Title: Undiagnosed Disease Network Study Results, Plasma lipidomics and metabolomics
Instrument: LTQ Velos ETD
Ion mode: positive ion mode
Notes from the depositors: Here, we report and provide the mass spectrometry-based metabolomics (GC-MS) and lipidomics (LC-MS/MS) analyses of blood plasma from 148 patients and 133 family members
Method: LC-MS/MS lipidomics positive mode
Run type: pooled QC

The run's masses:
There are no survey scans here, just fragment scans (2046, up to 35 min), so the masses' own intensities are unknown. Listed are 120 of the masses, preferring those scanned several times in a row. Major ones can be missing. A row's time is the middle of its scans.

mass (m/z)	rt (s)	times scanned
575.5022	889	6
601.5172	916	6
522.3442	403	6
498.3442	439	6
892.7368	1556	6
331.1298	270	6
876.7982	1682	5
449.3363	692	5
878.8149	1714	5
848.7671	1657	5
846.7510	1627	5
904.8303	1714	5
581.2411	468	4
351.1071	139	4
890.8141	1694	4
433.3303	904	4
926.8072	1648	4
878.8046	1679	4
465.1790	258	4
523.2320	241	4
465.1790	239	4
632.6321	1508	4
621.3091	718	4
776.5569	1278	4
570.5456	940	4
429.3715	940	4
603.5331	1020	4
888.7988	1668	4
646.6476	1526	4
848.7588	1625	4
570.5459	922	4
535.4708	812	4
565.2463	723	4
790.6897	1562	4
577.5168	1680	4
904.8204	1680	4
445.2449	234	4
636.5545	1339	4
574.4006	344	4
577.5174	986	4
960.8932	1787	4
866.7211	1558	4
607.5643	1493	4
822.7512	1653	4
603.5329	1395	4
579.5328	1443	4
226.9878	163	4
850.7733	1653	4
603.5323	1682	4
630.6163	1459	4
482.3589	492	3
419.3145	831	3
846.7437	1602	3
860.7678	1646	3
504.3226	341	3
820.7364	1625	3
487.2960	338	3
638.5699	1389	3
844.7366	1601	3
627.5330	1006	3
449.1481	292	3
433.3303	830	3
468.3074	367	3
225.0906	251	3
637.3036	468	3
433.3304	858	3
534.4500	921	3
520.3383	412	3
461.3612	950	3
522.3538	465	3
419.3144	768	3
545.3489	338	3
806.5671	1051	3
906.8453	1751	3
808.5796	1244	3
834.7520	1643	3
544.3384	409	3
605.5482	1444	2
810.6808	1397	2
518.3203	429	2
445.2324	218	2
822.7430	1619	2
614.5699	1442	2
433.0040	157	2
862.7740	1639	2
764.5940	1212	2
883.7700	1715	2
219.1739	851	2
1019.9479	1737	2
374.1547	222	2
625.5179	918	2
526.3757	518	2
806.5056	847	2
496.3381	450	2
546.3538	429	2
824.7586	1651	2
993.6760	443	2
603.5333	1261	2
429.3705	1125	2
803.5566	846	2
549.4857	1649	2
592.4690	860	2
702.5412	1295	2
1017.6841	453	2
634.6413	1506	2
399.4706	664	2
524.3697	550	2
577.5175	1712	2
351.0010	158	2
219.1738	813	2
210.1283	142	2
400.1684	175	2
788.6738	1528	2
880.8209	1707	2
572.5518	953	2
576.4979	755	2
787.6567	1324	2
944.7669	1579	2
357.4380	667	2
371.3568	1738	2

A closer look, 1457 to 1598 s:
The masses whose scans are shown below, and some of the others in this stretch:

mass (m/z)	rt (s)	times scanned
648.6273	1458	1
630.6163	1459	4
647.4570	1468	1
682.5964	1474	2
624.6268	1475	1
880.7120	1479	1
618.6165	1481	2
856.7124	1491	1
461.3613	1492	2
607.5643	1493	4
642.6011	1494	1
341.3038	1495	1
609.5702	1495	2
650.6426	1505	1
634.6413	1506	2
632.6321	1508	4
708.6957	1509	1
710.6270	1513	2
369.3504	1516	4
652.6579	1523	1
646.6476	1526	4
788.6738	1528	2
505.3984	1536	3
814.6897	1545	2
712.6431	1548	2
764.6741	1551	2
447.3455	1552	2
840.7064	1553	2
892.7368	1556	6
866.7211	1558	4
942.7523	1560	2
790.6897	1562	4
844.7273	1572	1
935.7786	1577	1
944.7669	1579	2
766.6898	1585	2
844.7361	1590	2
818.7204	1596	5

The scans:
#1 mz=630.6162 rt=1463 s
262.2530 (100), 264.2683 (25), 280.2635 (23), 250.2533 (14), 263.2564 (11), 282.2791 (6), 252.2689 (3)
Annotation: Composition C42H80NO2+; not identified further. Confidence 1.00.
Peaks:
- 250.2533 C17H32N+
- 262.2530 C18H32N+
- 264.2683 C18H34N+
- 280.2635 C18H34NO+
- 282.2791 C18H36NO+

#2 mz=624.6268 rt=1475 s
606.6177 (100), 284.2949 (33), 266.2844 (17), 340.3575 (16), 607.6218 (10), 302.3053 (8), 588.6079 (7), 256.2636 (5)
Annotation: C40H81NO3, seen as [M+H]+: Cer 40:0;O2.
Peaks:
- 256.2636 C16H34NO+
- 266.2844 C18H36N+
- 284.2949 C18H38NO+
- 302.3053 C18H40NO2+
- 340.3575 C22H46NO+
- 588.6079 C40H78NO+
- 606.6177 C40H80NO2+

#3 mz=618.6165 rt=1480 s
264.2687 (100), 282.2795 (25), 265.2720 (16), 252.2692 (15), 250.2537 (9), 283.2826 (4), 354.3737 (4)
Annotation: Fragments are those of a ceramide. Mass fits Cer 18:1;O2/23:0, C41H81NO3, as [M+H-H2O]+.
Peaks:
- 250.2537 C17H32N+
- 252.2692 C17H34N+
- 264.2687 C18H34N+
- 282.2795 C18H36NO+

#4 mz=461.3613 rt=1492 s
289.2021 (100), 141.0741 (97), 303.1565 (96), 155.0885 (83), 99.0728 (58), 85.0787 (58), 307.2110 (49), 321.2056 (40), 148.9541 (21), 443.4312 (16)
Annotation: Composition C29H49O4+; not identified further. This scan alone may not settle the call. Some main peaks are unassigned, so the spectrum may be mixed.

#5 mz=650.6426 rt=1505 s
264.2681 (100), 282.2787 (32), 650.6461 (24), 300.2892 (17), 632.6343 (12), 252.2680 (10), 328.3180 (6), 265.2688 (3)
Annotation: Lipid: Cer 18:1;O2/24:0 (C42H83NO3, [M+H]+).
Peaks:
- 252.2680 C17H34N+
- 264.2681 C18H34N+
- 282.2787 C18H36NO+
- 300.2892 C18H38NO2+
- 632.6343 C42H82NO2+
- 650.6461 C42H84NO3+ (precursor)

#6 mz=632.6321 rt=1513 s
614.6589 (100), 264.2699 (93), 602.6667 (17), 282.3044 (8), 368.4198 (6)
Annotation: [M+H-H2O]+ of Cer 18:1;O2/24:0, C42H83NO3 (rule-based lipid annotation).

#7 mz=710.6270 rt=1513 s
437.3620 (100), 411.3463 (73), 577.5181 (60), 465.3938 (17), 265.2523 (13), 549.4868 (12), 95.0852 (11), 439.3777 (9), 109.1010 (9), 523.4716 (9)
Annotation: triacylglycerol; TG 40:1; C43H80O6; [M+NH4]+.
Peaks:
- 95.0852 C7H11+
- 109.1010 C8H13+
- 265.2523 C18H33O+
- 411.3463 C25H47O4+
- 437.3620 C27H49O4+
- 439.3777 C27H51O4+
- 465.3938 C29H53O4+
- 523.4716 C33H63O4+
- 549.4868 C35H65O4+
- 577.5181 C37H69O4+

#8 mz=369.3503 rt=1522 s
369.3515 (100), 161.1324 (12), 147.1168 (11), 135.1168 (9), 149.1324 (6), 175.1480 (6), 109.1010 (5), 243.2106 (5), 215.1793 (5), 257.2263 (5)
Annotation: Composition C27H45+; not identified further. Confidence 1.00.
Peaks:
- 109.1010 C8H13+
- 135.1168 C10H15+
- 147.1168 C11H15+
- 149.1324 C11H17+
- 161.1324 C12H17+
- 175.1480 C13H19+
- 215.1793 C16H23+
- 243.2106 C18H27+
- 257.2263 C19H29+
- 369.3515 C27H45+ (precursor)

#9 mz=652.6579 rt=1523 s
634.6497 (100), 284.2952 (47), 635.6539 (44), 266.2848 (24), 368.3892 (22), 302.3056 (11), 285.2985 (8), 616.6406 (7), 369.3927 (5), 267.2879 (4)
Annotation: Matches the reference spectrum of Cer 42:0;O2: C42H85NO3, ion [M+H]+. Only the total of carbons and double bonds is known.
Peaks:
- 266.2848 C18H36N+
- 284.2952 C18H38NO+
- 302.3056 C18H40NO2+
- 368.3892 C24H50NO+
- 634.6497 C42H84NO2+

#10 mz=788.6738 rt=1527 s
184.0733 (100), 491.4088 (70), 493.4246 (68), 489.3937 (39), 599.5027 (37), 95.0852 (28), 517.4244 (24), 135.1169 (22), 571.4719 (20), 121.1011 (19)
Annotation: Lipid: TG 46:4 (C49H86O6, [M+NH4]+).
Peaks:
- 95.0852 C7H11+
- 121.1011 C9H13+
- 135.1169 C10H15+
- 489.3937 C31H53O4+
- 491.4088 C31H55O4+
- 493.4246 C31H57O4+
- 517.4244 C33H57O4+
- 571.4719 C37H63O4+
- 599.5027 C39H67O4+

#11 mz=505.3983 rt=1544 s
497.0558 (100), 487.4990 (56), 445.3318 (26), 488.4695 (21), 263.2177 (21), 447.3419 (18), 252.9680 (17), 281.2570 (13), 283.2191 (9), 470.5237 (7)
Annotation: Tentative composition C30H53N2O4+. This scan alone may not settle the call. Some main peaks are unassigned, so the spectrum may be mixed.

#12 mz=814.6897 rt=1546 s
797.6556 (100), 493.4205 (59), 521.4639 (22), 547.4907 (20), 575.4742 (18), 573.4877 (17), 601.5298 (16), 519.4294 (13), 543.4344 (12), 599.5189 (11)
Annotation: Tentative composition C51H92NO6+.

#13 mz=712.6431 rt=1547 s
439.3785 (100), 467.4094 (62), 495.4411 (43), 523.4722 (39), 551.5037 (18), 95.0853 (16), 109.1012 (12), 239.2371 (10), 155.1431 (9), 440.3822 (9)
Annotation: [M+NH4]+ of TG 40:0, C43H82O6 (rule-based lipid annotation).
Peaks:
- 95.0853 C7H11+
- 109.1012 C8H13+
- 155.1431 C10H19O+
- 239.2371 C16H31O+
- 439.3785 C27H51O4+
- 467.4094 C29H55O4+
- 495.4411 C31H59O4+
- 523.4722 C33H63O4+
- 551.5037 C35H67O4+

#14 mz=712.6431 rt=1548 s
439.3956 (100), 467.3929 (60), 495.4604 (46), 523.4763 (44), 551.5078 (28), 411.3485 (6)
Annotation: Tentative composition C43H86NO6+.

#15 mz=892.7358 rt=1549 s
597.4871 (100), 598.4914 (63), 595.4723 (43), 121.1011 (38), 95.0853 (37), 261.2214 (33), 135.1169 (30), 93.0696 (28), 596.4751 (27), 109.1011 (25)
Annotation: Lipid: TG 54:8 (C57H94O6, [M+NH4]+). Sum composition; the individual chains are not resolved.
Peaks:
- 93.0696 C7H9+
- 95.0853 C7H11+
- 109.1011 C8H13+
- 121.1011 C9H13+
- 135.1169 C10H15+
- 261.2214 C18H29O+
- 595.4723 C39H63O4+
- 597.4871 C39H65O4+

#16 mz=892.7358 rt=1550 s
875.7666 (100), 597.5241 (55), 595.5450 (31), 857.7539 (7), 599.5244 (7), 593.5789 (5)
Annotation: Tentative composition C57H98NO6+. Some main peaks are unassigned, so the spectrum may be mixed.

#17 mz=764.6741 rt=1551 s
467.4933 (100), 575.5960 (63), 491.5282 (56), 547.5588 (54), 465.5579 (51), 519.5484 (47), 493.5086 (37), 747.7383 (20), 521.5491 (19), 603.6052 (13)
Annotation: Composition C47H90NO6+; not identified further. This scan alone may not settle the call.

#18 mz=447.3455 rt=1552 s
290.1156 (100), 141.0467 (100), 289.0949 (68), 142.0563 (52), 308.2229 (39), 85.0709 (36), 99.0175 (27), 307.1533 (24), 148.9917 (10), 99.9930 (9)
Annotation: Tentative composition C28H47O4+. This scan alone may not settle the call. Some main peaks are unassigned, so the spectrum may be mixed.

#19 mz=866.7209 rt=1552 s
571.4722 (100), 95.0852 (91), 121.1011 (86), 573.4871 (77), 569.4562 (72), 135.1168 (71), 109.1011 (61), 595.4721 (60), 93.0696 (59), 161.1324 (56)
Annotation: Level 3: TG 52:7 | C55H92O6 | [M+NH4]+.
Peaks:
- 93.0696 C7H9+
- 95.0852 C7H11+
- 109.1011 C8H13+
- 121.1011 C9H13+
- 135.1168 C10H15+
- 161.1324 C12H17+
- 569.4562 C37H61O4+
- 571.4722 C37H63O4+
- 573.4871 C37H65O4+
- 595.4721 C39H63O4+

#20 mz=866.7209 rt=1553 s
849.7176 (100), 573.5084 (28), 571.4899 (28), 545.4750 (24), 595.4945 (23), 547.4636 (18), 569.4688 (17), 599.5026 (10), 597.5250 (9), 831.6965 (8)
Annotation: Tentative composition C55H96NO6+. Confidence 0.84.
Peaks:
- 573.5084 C34H69O6+
- 595.4945 C36H67O6+
- 597.5250 C40H69O3+
- 599.5026 C39H67O4+
- 849.7176 C55H95NO5+•

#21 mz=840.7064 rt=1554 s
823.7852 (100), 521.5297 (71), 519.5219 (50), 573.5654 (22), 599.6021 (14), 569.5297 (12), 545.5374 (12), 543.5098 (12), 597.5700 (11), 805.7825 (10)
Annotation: Tentative composition C53H94NO6+. This scan alone may not settle the call.

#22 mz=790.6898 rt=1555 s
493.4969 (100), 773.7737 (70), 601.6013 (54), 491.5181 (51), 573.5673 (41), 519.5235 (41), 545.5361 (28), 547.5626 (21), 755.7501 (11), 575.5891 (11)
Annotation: Composition C49H92NO6+; not identified further. This scan alone may not settle the call.

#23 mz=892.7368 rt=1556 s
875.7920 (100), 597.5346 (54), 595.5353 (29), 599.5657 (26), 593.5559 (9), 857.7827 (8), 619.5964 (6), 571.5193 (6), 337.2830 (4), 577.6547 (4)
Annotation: Tentative composition C57H98NO6+.

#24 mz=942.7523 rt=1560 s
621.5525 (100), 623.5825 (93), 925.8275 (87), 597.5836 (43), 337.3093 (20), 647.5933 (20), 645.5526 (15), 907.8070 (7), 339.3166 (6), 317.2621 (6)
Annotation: Tentative composition C61H100NO6+.

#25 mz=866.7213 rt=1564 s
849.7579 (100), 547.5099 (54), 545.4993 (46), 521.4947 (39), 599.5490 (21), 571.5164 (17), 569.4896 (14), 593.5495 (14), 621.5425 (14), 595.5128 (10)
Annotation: Tentative composition C55H96NO6+. Confidence 0.80.
Peaks:
- 521.4947 C37H63N+•
- 547.5099 C39H65N+•
- 593.5495 C38H73O4+

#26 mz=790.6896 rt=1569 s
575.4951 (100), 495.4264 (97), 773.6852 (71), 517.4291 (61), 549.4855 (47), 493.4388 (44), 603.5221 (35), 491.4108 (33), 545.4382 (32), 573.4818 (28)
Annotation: Composition C49H92NO6+; not identified further.

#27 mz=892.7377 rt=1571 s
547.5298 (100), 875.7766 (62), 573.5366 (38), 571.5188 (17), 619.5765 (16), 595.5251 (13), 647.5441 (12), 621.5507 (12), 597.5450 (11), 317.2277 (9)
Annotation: Tentative composition C57H98NO6+. This scan alone may not settle the call.

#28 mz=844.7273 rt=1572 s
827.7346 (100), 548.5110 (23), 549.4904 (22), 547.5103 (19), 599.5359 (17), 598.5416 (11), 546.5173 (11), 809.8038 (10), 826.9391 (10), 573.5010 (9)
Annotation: Tentative composition C53H96NO6+. What was isolated is the M+2 isotope of that ion.

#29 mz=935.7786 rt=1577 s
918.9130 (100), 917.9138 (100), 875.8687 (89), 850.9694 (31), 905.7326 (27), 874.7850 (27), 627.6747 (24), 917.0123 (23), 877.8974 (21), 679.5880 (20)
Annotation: Tentative composition C59H103N2O6+. This ion alone may not settle the call.

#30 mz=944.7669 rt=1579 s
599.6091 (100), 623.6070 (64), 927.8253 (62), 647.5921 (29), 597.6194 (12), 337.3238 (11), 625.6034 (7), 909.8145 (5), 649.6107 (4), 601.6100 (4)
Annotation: Tentative composition C61H102NO6+. This scan alone may not settle the call.

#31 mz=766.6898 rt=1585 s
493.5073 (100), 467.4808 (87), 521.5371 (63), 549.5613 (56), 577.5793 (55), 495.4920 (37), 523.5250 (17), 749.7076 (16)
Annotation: Tentative composition C47H92NO6+. This scan alone may not settle the call.

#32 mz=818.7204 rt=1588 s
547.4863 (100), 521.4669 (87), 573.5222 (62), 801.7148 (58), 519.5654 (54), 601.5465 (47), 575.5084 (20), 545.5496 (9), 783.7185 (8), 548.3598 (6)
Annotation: Tentative composition C51H96NO6+.

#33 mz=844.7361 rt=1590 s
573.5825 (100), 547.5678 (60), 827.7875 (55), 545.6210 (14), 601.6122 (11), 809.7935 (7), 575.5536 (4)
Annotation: Composition C53H98NO6+; not identified further. Confidence 0.97. Likely class: Glycerolipids. This scan alone may not settle the call.

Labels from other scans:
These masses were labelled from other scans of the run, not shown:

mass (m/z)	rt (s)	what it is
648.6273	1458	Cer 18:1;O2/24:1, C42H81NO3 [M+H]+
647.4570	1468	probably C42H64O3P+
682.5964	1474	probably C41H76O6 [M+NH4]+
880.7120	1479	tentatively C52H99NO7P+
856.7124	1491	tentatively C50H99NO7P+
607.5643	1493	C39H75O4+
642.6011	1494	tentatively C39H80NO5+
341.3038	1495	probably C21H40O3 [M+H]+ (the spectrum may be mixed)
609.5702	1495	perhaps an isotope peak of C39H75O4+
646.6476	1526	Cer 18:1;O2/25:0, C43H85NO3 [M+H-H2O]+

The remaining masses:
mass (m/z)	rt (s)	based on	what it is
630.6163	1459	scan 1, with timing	probably [M+H-H2O]+ of the molecule that gives 648.6273 (Cer 18:1;O2/24:1)
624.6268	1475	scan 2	putatively Cer 40:0;O2, C40H81NO3 [M+H]+
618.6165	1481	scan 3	Cer 18:1;O2/23:0, C41H81NO3 [M+H-H2O]+
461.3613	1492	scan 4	probably C29H49O4+ (the spectrum may be mixed)
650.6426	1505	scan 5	Cer 18:1;O2/24:0, C42H83NO3 [M+H]+
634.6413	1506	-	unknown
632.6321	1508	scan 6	Cer 18:1;O2/24:0, C42H83NO3 [M+H-H2O]+
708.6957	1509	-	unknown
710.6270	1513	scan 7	TG 40:1, C43H80O6 [M+NH4]+
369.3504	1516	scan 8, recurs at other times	C27H45+ (perhaps background, or a peak's tail)
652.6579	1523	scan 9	putatively Cer 42:0;O2, C42H85NO3 [M+H]+
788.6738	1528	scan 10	TG 46:4, C49H86O6 [M+NH4]+
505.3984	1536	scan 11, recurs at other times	tentatively C30H53N2O4+ (the spectrum may be mixed) (perhaps background, or a peak's tail)
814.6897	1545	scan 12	tentatively C51H92NO6+
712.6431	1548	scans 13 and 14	TG 40:0, C43H82O6 [M+NH4]+
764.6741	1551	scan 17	probably C47H90NO6+
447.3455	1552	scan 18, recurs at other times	tentatively C28H47O4+ (the spectrum may be mixed) (perhaps background, or a peak's tail)
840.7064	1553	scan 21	tentatively C53H94NO6+
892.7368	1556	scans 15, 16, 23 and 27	TG 54:8, C57H94O6 [M+NH4]+
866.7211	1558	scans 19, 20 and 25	TG 52:7, C55H92O6 [M+NH4]+
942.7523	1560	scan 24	tentatively C61H100NO6+
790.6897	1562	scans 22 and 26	probably C49H92NO6+
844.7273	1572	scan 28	perhaps an isotope peak of C53H96NO6+
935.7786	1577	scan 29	tentatively C59H103N2O6+
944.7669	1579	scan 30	tentatively C61H102NO6+
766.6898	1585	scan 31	tentatively C47H92NO6+
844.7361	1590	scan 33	probably C53H98NO6+
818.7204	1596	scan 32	tentatively C51H96NO6+

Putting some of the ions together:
- At 1458 s, 2 masses probably come from one molecule, Cer 18:1;O2/24:1 (C42H81NO3): 648.6273 [M+H]+ and 630.6163 [M+H-H2O]+.